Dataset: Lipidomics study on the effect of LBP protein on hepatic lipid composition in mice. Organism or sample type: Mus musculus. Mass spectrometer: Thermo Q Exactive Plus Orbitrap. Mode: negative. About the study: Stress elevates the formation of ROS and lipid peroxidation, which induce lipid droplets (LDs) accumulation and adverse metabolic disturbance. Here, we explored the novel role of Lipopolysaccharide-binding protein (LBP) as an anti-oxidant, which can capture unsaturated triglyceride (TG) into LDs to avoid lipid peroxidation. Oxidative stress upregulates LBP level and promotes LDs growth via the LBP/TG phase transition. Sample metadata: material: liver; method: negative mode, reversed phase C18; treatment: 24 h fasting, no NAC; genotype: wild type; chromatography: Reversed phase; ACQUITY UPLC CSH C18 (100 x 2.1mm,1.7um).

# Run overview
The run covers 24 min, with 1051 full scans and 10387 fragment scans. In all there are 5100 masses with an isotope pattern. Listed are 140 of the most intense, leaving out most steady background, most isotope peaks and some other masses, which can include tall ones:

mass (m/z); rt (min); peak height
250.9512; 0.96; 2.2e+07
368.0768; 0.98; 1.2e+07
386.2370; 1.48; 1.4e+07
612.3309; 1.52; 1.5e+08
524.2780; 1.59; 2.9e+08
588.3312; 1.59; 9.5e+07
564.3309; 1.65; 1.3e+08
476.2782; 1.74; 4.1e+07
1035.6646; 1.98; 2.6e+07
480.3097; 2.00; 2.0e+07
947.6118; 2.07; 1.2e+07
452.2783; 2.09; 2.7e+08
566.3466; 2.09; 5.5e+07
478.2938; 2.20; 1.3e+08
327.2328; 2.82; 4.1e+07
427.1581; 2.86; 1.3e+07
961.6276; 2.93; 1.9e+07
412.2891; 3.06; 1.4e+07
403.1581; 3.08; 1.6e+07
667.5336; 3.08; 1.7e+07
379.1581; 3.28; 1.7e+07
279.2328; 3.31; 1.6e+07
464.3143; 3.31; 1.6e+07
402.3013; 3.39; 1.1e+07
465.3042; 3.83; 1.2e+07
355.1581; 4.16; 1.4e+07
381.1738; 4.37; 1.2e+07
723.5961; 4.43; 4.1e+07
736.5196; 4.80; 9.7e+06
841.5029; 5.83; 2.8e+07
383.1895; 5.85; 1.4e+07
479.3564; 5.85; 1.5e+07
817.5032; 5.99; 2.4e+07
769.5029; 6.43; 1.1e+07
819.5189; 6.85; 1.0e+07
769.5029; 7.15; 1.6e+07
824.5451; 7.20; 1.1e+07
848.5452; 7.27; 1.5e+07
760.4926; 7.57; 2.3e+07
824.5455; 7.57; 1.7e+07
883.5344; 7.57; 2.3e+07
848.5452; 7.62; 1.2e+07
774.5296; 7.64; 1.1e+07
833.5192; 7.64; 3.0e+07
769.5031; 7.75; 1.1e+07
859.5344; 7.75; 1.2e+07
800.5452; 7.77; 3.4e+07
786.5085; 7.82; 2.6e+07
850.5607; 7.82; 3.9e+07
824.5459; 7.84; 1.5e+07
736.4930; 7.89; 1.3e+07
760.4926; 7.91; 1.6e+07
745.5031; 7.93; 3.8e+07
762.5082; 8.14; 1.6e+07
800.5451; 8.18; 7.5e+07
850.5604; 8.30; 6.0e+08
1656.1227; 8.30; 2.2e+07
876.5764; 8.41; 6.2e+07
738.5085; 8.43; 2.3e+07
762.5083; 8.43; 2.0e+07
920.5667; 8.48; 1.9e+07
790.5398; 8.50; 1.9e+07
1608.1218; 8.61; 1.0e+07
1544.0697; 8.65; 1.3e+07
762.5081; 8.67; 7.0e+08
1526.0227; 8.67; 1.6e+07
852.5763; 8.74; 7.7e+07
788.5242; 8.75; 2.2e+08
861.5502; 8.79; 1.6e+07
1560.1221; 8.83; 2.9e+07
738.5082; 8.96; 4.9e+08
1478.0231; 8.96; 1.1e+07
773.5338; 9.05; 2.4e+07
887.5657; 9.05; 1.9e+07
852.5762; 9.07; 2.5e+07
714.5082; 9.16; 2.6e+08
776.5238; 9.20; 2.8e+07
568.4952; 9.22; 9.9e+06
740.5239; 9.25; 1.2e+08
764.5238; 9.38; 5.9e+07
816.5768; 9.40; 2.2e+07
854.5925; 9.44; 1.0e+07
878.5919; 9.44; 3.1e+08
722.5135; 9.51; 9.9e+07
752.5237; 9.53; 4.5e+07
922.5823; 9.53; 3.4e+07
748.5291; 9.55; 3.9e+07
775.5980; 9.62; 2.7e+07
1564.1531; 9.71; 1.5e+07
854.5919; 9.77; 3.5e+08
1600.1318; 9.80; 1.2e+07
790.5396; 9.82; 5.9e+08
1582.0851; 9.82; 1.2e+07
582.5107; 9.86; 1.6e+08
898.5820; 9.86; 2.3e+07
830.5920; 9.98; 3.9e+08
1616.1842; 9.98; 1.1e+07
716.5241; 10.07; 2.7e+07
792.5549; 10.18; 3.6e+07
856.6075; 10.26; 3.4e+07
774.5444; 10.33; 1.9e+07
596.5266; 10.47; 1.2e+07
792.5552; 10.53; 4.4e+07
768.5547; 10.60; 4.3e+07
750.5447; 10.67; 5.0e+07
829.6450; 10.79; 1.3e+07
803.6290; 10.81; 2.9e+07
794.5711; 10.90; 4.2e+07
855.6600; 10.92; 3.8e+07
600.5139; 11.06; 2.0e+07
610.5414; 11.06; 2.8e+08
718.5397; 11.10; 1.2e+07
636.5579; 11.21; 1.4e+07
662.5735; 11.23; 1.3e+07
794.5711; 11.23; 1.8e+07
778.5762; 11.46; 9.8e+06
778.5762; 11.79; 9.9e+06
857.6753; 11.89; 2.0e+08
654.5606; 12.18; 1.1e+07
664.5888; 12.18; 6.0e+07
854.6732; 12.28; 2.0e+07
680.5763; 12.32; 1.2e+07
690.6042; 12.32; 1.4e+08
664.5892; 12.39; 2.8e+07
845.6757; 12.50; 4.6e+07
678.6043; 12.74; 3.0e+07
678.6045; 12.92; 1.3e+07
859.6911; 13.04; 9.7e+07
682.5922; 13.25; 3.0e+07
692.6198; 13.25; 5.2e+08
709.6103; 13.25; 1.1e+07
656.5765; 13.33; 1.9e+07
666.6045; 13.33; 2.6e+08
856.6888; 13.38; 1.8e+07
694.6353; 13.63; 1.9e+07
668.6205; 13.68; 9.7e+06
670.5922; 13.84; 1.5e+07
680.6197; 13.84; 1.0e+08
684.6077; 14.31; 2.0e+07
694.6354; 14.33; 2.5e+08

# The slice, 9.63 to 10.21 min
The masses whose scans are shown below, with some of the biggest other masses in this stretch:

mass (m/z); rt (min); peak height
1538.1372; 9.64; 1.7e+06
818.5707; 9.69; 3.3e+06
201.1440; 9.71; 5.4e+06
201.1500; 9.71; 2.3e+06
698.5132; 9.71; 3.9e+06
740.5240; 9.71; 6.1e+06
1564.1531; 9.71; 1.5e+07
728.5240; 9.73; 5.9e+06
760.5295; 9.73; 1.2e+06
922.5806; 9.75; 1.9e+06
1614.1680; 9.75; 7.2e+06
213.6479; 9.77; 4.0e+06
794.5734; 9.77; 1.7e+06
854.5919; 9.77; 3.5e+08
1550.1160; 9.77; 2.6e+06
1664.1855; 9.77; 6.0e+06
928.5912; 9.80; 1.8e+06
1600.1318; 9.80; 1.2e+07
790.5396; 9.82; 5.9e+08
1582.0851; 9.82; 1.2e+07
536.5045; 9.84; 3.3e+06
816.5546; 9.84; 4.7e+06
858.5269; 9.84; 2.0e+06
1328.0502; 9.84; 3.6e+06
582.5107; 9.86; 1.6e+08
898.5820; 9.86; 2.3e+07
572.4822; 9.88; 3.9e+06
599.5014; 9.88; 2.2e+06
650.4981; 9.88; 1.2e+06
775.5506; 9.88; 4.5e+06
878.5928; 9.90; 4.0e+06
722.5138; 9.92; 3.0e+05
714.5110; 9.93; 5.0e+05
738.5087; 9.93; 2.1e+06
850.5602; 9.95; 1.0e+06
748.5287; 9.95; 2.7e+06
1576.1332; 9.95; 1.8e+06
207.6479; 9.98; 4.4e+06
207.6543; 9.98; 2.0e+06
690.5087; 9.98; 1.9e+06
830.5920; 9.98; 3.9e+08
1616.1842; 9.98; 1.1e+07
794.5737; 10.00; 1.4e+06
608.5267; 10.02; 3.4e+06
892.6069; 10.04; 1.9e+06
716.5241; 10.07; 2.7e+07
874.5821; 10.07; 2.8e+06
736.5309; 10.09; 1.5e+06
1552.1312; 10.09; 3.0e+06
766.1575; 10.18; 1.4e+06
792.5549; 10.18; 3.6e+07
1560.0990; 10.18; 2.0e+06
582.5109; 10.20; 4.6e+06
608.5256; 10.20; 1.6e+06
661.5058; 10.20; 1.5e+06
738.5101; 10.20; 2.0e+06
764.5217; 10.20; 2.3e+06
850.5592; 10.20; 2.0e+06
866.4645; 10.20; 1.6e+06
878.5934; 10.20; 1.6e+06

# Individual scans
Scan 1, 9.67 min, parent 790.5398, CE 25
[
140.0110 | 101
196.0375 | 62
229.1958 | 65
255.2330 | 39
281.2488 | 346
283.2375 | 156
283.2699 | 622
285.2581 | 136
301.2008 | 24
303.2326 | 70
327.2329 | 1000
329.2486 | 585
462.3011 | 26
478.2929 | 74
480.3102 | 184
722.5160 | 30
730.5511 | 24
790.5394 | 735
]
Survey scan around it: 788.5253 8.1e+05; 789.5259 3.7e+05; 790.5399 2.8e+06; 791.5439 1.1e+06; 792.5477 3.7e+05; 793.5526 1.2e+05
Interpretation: PE 18:1_22:5, C45H78NO8P, [M-H]-; phosphatidylethanolamine by its class-specific fragments. Double-bond positions are not determined.
Peak formulas, by exact mass:
140.0110: C2H7NO4P-
196.0375: C5H11NO5P-
229.1958: C17H25-
281.2488: C18H33O2-
285.2581: C21H33-
303.2326: C20H31O2-
327.2329: C22H31O2-
329.2486: C22H33O2-
478.2929: C23H45NO7P-
790.5394: C45H77NO8P- (precursor)

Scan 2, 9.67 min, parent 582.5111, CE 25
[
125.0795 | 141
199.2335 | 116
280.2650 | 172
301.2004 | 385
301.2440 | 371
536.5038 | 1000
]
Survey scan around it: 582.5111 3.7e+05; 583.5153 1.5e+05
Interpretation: Composition C35H68NO5-; not identified further.
Peak formulas, by exact mass:
280.2650: C18H34NO-
536.5038: C34H66NO3- (loss of CH2O2)

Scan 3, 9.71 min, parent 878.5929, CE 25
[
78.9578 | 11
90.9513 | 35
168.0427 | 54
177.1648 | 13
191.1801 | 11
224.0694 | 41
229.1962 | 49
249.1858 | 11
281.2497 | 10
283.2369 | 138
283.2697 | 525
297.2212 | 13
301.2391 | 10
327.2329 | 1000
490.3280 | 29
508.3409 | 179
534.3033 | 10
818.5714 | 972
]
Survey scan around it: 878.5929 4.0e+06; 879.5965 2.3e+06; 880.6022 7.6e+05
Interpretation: Likely formula C48H84NO8P ([M+HCOO]-, ion C49H85NO10P-).
Peak formulas, by exact mass:
168.0427: C4H11NO4P-
224.0694: C7H15NO5P-
229.1962: C17H25-
327.2329: C22H31O2-
508.3409: C25H51NO7P-
818.5714: C47H81NO8P- (loss of C2H4O2)

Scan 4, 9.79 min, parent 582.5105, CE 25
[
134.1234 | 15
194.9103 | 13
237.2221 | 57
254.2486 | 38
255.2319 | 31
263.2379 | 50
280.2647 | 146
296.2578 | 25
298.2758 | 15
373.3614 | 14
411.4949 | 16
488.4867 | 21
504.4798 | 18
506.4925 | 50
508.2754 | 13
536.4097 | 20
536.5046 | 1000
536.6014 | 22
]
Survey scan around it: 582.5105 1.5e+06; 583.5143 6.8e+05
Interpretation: Composition C35H68NO5-; not identified further.
Peak formulas, by exact mass:
237.2221: C16H29O-
263.2379: C18H31O-
280.2647: C18H34NO-
506.4925: C33H64NO2- (loss of C2H4O3)
536.5046: C34H66NO3- (loss of CH2O2)

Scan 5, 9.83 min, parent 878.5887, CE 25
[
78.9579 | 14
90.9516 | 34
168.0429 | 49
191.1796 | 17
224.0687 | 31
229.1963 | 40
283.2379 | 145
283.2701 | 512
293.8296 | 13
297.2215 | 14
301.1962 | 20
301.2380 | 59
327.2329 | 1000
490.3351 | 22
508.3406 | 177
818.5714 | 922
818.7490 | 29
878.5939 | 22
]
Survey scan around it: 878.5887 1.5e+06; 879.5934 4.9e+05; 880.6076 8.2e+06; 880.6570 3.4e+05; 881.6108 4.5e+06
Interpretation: Likely formula C48H84NO8P ([M+HCOO]-, ion C49H85NO10P-).
Peak formulas, by exact mass:
168.0429: C4H11NO4P-
301.2380: C17H33O4-
327.2329: C22H31O2-
508.3406: C25H51NO7P-
818.5714: C47H81NO8P- (loss of C2H4O2)
878.5939: C49H85NO10P- (precursor)

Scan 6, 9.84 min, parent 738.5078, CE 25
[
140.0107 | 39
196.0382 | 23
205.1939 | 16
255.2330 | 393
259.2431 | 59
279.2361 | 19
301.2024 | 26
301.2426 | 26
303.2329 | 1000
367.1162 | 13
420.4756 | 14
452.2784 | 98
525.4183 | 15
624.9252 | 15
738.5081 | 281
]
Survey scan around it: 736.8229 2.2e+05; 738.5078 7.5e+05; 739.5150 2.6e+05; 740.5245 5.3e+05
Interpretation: PE 16:0_20:4, C41H74NO8P, [M-H]-; phosphatidylethanolamine by its class-specific fragments.
Peak formulas, by exact mass:
255.2330: C16H31O2-
259.2431: C19H31-
303.2329: C20H31O2-
452.2784: C21H43NO7P-
738.5081: C41H73NO8P- (precursor)

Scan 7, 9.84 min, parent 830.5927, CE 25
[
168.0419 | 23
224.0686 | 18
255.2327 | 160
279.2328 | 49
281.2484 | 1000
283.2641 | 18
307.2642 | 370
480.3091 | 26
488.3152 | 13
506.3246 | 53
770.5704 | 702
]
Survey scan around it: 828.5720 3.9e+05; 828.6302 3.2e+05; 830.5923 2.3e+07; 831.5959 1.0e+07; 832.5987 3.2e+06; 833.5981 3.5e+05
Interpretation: phosphatidylcholine; PC 18:1_18:1; C44H84NO8P; [M+HCOO]-.
Peak formulas, by exact mass:
255.2327: C16H31O2-
279.2328: C18H31O2-
281.2484: C18H33O2-
307.2642: C20H35O2-
506.3246: C25H49NO7P-
770.5704: C43H81NO8P- (loss of C2H4O2)

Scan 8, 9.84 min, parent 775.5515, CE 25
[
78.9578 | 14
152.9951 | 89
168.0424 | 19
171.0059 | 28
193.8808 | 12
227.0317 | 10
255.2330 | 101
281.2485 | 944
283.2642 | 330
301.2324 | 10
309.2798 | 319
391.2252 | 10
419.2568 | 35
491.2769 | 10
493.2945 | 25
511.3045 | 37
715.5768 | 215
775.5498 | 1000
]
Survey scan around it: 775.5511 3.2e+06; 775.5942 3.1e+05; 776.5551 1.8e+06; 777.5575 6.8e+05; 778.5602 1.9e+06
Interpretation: The fragments point to phosphatidylglycerol (or its isomer BMP): PG 18:0_18:1, C42H81O10P, [M-H]-.
Peak formulas, by exact mass:
152.9951: C3H6O5P-
255.2330: C16H31O2-
281.2485: C18H33O2-
283.2642: C18H35O2-
309.2798: C20H37O2-
775.5498: C42H80O10P- (precursor)

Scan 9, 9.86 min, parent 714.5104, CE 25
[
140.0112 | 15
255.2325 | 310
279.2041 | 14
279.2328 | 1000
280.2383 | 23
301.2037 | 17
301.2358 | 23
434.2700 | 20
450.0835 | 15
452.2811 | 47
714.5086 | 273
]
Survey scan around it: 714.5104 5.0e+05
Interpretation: Lipid: PE 16:0_18:2 (C39H74NO8P, [M-H]-).
Peak formulas, by exact mass:
255.2325: C16H31O2-
279.2328: C18H31O2-
714.5086: C39H73NO8P- (precursor)

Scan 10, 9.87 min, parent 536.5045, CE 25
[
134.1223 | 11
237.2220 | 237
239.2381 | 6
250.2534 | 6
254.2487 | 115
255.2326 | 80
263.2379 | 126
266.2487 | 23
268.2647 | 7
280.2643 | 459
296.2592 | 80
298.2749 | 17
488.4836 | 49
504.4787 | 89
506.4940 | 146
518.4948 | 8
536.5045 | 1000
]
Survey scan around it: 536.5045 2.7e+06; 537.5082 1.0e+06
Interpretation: This mass peaks at the same time as that of scan 2, and together they fit one molecule, C34H67NO3, as [M+HCOO]- there and [M-H]- here. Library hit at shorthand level: Cer 34:1;O2 | C34H67NO3 | [M-H]-. Only the total of carbons and double bonds is known.
Peak formulas, by exact mass:
237.2220: C16H29O-
254.2487: C16H32NO-
255.2326: C16H31O2-
263.2379: C18H31O-
280.2643: C18H34NO-
296.2592: C18H34NO2-
488.4836: C33H62NO- (loss of CH4O2)
504.4787: C33H62NO2- (loss of CH4O)
506.4940: C33H64NO2- (loss of CH2O)
536.5045: C34H66NO3- (precursor)

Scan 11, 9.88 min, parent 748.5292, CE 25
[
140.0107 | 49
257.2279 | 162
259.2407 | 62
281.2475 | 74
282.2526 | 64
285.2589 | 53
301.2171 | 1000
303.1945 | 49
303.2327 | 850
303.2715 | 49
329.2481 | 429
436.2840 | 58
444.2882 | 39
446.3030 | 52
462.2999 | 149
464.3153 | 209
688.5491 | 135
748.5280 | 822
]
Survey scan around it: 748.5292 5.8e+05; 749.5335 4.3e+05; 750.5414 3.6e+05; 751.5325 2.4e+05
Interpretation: Likely formula C43H76NO7P ([M-H]-, ion C43H75NO7P-).
Peak formulas, by exact mass:
257.2279: C19H29-
281.2475: C18H33O2-
285.2589: C21H33-
301.2171: C20H29O2-
303.2327: C20H31O2-
329.2481: C22H33O2-
436.2840: C21H43NO6P-
446.3030: C23H45NO5P-
462.2999: C23H45NO6P-
464.3153: C23H47NO6P-
748.5280: C43H75NO7P- (precursor)

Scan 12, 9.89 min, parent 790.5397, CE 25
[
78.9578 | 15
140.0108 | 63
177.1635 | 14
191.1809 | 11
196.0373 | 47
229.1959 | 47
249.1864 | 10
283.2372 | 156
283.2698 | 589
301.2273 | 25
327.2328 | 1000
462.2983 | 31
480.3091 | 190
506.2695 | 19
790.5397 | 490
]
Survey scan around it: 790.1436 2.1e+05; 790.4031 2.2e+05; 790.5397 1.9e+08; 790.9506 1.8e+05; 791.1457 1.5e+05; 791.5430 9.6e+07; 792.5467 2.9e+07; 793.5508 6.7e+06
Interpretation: Likely formula C45H78NO8P ([M-H]-, ion C45H77NO8P-).
Peak formulas, by exact mass:
140.0108: C2H7NO4P-
196.0373: C5H11NO5P-
229.1959: C17H25-
327.2328: C22H31O2-
480.3091: C23H47NO7P-
790.5397: C45H77NO8P- (precursor)

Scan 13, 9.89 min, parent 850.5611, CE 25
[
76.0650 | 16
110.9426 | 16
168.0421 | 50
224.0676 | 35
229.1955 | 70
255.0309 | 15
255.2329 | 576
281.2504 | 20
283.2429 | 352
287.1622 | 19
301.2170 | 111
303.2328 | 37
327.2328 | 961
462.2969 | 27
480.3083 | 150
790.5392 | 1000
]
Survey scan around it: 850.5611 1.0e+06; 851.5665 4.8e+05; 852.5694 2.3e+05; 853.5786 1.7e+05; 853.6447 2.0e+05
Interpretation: [M+HCOO]- of PC 16:0_22:6, C46H80NO8P (rule-based lipid annotation).
Peak formulas, by exact mass:
168.0421: C4H11NO4P-
229.1955: C17H25-
255.2329: C16H31O2-
283.2429: C21H31-
301.2170: C20H29O2-
327.2328: C22H31O2-
480.3083: C23H47NO7P-
790.5392: C45H77NO8P- (loss of C2H4O2)

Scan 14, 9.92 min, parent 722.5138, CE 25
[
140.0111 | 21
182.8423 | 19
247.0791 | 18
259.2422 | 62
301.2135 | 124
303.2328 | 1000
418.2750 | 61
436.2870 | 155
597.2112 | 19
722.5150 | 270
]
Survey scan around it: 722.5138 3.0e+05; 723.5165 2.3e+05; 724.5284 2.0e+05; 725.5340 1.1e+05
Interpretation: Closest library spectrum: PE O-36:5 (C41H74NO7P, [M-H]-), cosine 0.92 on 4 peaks; too weak to name it. Formula: undetermined.

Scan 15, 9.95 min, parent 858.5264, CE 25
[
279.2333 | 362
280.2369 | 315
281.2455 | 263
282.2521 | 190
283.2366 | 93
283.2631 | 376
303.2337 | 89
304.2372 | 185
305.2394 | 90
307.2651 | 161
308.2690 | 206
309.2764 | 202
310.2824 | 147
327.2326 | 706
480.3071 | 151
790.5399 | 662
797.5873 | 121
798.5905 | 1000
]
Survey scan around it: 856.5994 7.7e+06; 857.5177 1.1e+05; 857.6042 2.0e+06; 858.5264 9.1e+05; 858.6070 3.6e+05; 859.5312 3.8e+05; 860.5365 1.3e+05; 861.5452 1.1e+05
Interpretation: This mass peaks at the same time as that of scan 1, and together they fit one molecule, C45H78NO8P, as [M-H]- there and [M-H+HCOONa]- here. So this ion is probably C46H78NNaO10P-.
Peak formulas, by exact mass:
279.2333: C18H31O2-
281.2455: C16H34NaO2-
283.2631: C18H35O2-
303.2337: C20H31O2-
309.2764: C18H38NaO2-
327.2326: C22H31O2-
480.3071: C21H48NNaO7P-
790.5399: C45H77NO8P- (loss of CHNaO2)

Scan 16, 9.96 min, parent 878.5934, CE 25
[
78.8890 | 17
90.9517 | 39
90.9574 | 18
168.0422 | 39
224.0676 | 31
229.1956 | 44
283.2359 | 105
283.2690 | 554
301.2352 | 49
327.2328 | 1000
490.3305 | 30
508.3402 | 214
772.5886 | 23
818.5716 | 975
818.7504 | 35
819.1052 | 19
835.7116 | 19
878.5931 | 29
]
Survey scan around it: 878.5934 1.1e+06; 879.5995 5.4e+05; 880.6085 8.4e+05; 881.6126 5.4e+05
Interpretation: Likely formula C48H84NO8P ([M+HCOO]-, ion C49H85NO10P-).
Peak formulas, by exact mass:
229.1956: C17H25-
327.2328: C22H31O2-
508.3402: C25H51NO7P-
818.5716: C47H81NO8P- (loss of C2H4O2)
878.5931: C49H85NO10P- (precursor)

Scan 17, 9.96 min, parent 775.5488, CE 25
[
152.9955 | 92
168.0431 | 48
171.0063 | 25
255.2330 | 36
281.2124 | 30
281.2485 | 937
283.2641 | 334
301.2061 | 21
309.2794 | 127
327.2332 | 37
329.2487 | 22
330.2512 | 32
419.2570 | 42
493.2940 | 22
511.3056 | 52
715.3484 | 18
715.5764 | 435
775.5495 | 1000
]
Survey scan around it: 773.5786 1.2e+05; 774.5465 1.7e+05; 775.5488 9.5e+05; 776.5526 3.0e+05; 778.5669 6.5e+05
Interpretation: Level 3: PG 18:0_18:1 | C42H81O10P | [M-H]-.
Peak formulas, by exact mass:
152.9955: C3H6O5P-
281.2485: C18H33O2-
283.2641: C18H35O2-
309.2794: C20H37O2-
419.2570: C21H40O6P-
775.5495: C42H80O10P- (precursor)

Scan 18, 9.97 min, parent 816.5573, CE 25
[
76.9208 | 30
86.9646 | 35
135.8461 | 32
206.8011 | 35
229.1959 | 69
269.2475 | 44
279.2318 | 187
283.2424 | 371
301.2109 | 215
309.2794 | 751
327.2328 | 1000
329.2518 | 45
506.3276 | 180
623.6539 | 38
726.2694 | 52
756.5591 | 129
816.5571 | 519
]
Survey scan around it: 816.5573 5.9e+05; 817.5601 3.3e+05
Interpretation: Tentatively the lipid PE 42:7 (C47H80NO8P, [M-H]-).
Peak formulas, by exact mass:
229.1959: C17H25-
269.2475: C17H33O2-
279.2318: C18H31O2-
283.2424: C21H31-
309.2794: C20H37O2-
327.2328: C22H31O2-
506.3276: C32H44NO4-
816.5571: C47H79NO8P- (precursor)

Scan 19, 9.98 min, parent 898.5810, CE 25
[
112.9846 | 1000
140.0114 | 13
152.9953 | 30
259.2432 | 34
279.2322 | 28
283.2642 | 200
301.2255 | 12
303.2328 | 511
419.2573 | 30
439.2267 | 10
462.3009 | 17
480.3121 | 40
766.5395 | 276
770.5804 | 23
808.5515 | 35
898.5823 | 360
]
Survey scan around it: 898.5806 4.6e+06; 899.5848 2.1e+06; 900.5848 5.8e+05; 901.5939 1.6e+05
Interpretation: Composition C48H85NO12P-; not identified further. This scan alone may not settle the call.

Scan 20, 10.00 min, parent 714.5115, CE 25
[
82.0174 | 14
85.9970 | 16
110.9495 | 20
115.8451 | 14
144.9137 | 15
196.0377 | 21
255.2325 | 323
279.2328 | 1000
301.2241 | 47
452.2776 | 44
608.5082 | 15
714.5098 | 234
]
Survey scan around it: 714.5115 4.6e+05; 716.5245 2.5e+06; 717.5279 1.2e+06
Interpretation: Likely formula C39H74NO8P ([M-H]-, ion C39H73NO8P-).
Peak formulas, by exact mass:
255.2325: C16H31O2-
279.2328: C18H31O2-
452.2776: C21H43NO7P-
714.5098: C39H73NO8P- (precursor)

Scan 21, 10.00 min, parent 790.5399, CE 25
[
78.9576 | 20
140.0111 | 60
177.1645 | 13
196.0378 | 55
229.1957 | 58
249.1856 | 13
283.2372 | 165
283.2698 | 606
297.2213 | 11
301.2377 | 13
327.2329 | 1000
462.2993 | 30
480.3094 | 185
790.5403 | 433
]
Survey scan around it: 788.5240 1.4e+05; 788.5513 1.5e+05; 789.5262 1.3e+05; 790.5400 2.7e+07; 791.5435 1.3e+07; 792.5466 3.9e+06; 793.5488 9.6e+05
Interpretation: Likely formula C45H78NO8P ([M-H]-, ion C45H77NO8P-). Class: Glycerophospholipids.
Peak formulas, by exact mass:
140.0111: C2H7NO4P-
196.0378: C5H11NO5P-
229.1957: C17H25-
327.2329: C22H31O2-
480.3094: C23H47NO7P-
790.5403: C45H77NO8P- (precursor)

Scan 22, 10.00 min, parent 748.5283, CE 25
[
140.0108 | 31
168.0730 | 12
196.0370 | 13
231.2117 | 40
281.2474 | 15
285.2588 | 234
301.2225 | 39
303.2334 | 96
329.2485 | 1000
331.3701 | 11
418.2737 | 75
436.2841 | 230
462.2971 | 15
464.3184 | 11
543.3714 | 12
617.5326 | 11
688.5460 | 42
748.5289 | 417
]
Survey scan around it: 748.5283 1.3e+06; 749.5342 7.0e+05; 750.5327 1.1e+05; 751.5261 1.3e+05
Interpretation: Likely formula C43H76NO7P ([M-H]-, ion C43H75NO7P-).
Peak formulas, by exact mass:
285.2588: C21H33-
303.2334: C20H31O2-
329.2485: C22H33O2-
436.2841: C21H43NO6P-
748.5289: C43H75NO7P- (precursor)

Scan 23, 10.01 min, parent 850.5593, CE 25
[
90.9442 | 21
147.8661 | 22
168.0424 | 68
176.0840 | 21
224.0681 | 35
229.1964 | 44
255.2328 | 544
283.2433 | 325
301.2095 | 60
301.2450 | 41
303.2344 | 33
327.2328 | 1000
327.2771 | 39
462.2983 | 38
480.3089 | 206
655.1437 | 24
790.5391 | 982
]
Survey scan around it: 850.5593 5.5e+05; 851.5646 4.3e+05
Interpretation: PC 16:0_22:6, C46H80NO8P, [M+HCOO]-; phosphatidylcholine by its class-specific fragments.
Peak formulas, by exact mass:
168.0424: C4H11NO4P-
229.1964: C17H25-
255.2328: C16H31O2-
283.2433: C21H31-
327.2328: C22H31O2-
480.3089: C23H47NO7P-
790.5391: C45H77NO8P- (loss of C2H4O2)

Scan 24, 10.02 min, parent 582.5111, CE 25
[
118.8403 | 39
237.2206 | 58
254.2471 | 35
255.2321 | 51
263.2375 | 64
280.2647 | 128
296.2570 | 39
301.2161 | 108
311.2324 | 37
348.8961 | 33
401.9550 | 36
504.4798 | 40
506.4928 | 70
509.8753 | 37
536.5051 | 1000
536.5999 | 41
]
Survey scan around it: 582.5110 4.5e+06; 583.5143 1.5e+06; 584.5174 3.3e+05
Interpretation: Appears at about the same time as scan 10, and together they fit one molecule, C34H67NO3, as [M-H]- there and [M+HCOO]- here. The ion is then C35H68NO5-.
Peak formulas, by exact mass:
255.2321: C16H31O2-
263.2375: C18H31O-
280.2647: C18H34NO-
301.2161: C20H29O2-
506.4928: C33H64NO2- (loss of C2H4O3)
536.5051: C34H66NO3- (loss of CH2O2)

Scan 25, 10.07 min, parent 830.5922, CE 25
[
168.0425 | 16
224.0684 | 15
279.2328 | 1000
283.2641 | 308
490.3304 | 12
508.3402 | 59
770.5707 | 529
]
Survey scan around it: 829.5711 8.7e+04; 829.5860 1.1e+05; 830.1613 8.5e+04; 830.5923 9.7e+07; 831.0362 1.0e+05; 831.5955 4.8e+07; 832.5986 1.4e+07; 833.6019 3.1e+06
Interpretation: PC 18:0_18:2, C44H84NO8P, [M+HCOO]-; phosphatidylcholine by its class-specific fragments.
Peak formulas, by exact mass:
279.2328: C18H31O2-
283.2641: C18H35O2-
508.3402: C25H51NO7P-
770.5707: C43H81NO8P- (loss of C2H4O2)

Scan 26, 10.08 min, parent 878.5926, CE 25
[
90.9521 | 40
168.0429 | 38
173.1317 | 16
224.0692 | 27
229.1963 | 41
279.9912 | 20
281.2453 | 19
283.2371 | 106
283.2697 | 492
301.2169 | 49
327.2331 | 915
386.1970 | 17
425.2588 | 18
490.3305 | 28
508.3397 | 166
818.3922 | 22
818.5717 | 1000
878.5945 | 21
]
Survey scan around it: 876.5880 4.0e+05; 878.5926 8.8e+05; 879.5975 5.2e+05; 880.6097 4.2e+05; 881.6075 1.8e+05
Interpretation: Likely formula C48H84NO8P ([M+HCOO]-, ion C49H85NO10P-). Class: Glycerophospholipids.
Peak formulas, by exact mass:
229.1963: C17H25-
301.2169: C20H29O2-
327.2331: C22H31O2-
508.3397: C25H51NO7P-
818.5717: C47H81NO8P- (loss of C2H4O2)
878.5945: C49H85NO10P- (precursor)

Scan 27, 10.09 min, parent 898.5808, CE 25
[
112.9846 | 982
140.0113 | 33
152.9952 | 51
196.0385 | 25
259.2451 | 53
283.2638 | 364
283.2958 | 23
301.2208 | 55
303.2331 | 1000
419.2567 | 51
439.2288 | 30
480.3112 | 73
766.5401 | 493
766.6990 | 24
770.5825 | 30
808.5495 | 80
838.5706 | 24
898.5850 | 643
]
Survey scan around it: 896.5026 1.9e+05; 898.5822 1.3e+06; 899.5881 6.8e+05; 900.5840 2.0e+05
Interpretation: Composition C48H85NO12P-; not identified further. This scan alone may not settle the call.
Peak formulas, by exact mass:
152.9952: C3H6O5P-
283.2638: C18H35O2-
303.2331: C20H31O2-
419.2567: C21H40O6P-
480.3112: C30H42NO4-
766.5401: C43H77NO8P-
808.5495: C45H79NO9P- (loss of C3H6O3)
898.5850: C48H85NO12P- (precursor)

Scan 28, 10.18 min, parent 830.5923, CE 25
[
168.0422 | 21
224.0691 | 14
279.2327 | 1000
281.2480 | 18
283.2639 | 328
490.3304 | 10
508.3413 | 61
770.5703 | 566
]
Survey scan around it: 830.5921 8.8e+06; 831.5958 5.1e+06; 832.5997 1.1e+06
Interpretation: Level 3: PC 18:0_18:2 | C44H84NO8P | [M+HCOO]-.
Peak formulas, by exact mass:
279.2327: C18H31O2-
283.2639: C18H35O2-
508.3413: C25H51NO7P-
770.5703: C43H81NO8P- (loss of C2H4O2)

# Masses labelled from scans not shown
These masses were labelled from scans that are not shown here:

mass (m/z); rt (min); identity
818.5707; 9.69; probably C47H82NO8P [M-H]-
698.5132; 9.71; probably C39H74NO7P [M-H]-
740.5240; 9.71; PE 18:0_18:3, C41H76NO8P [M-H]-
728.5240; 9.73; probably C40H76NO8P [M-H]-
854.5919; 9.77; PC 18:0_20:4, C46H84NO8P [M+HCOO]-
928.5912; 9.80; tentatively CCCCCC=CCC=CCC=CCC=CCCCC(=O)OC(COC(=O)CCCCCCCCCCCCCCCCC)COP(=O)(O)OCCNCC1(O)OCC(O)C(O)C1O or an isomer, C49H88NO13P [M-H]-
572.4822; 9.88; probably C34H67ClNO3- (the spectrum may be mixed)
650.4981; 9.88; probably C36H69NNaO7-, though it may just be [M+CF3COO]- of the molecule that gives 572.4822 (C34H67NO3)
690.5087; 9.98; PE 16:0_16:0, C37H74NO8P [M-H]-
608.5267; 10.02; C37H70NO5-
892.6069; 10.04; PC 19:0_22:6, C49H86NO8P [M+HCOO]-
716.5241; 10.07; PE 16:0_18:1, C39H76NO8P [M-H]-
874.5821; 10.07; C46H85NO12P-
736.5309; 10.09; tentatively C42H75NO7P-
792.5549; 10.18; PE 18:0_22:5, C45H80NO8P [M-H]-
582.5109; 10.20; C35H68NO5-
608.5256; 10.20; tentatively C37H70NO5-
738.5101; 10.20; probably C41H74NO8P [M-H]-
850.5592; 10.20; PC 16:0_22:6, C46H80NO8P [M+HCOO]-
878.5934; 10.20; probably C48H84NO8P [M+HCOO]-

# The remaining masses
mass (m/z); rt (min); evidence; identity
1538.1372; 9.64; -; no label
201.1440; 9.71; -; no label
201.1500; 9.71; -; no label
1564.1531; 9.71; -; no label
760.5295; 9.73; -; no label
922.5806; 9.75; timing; probably [M+HCOO+HCOONa]- of the molecule that gives 854.5919 (PC 18:0_20:4)
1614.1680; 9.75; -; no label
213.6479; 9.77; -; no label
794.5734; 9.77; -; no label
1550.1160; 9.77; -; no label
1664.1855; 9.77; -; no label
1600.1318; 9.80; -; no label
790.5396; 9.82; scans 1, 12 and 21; PE 18:1_22:5, C45H78NO8P [M-H]-
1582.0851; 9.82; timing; probably [2M-H]- of the molecule that gives 790.5396 (PE 18:1_22:5)
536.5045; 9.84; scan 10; putatively Cer 34:1;O2, C34H67NO3 [M-H]-
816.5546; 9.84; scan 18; tentatively PE 42:7, C47H80NO8P [M-H]-
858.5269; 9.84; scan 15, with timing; probably [M-H+HCOONa]- of the molecule that gives 790.5396 (PE 18:1_22:5)
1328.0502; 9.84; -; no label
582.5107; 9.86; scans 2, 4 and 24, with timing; probably [M+HCOO]- of the molecule that gives 536.5045 (putatively Cer 34:1;O2)
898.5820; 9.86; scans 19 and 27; probably C48H85NO12P-
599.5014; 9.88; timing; probably [M+NO3]- of the molecule that gives 572.4822 (C34H67NO3)
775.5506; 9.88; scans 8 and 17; PG 18:0_18:1 or its isomer BMP, C42H81O10P [M-H]-
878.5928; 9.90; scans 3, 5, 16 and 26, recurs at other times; probably C48H84NO8P [M+HCOO]- (perhaps background, or a peak's tail)
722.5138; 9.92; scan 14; no label
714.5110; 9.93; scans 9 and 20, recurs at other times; PE 16:0_18:2, C39H74NO8P [M-H]- (perhaps background, or a peak's tail)
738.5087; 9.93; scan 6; PE 16:0_20:4, C41H74NO8P [M-H]-
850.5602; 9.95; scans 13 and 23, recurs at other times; PC 16:0_22:6, C46H80NO8P [M+HCOO]- (perhaps background, or a peak's tail)
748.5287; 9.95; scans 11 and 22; probably C43H76NO7P [M-H]-
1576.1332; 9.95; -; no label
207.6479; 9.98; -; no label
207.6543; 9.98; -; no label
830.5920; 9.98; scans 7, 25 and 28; PC 18:1_18:1, C44H84NO8P [M+HCOO]-
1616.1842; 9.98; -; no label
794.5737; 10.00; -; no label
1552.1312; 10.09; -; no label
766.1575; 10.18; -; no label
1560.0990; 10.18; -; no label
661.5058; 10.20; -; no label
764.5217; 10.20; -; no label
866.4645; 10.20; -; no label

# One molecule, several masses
- At 9.77 min, 2 masses probably come from one molecule, PC 18:0_20:4 (C46H84NO8P): 854.5919 [M+HCOO]- and 922.5806 [M+HCOO+HCOONa]-.
- At 9.82 min, 3 masses probably come from one molecule, PE 18:1_22:5 (C45H78NO8P): 790.5396 [M-H]-, 858.5269 [M-H+HCOONa]- and 1582.0851 [2M-H]-.
- At 9.84 min, 2 masses probably come from one molecule, putatively Cer 34:1;O2 (C34H67NO3): 536.5045 [M-H]- and 582.5107 [M+HCOO]-.
- At 9.88 min, 2 masses probably come from one molecule, C34H67NO3: 572.4822 [M+Cl]- and 599.5014 [M+NO3]-.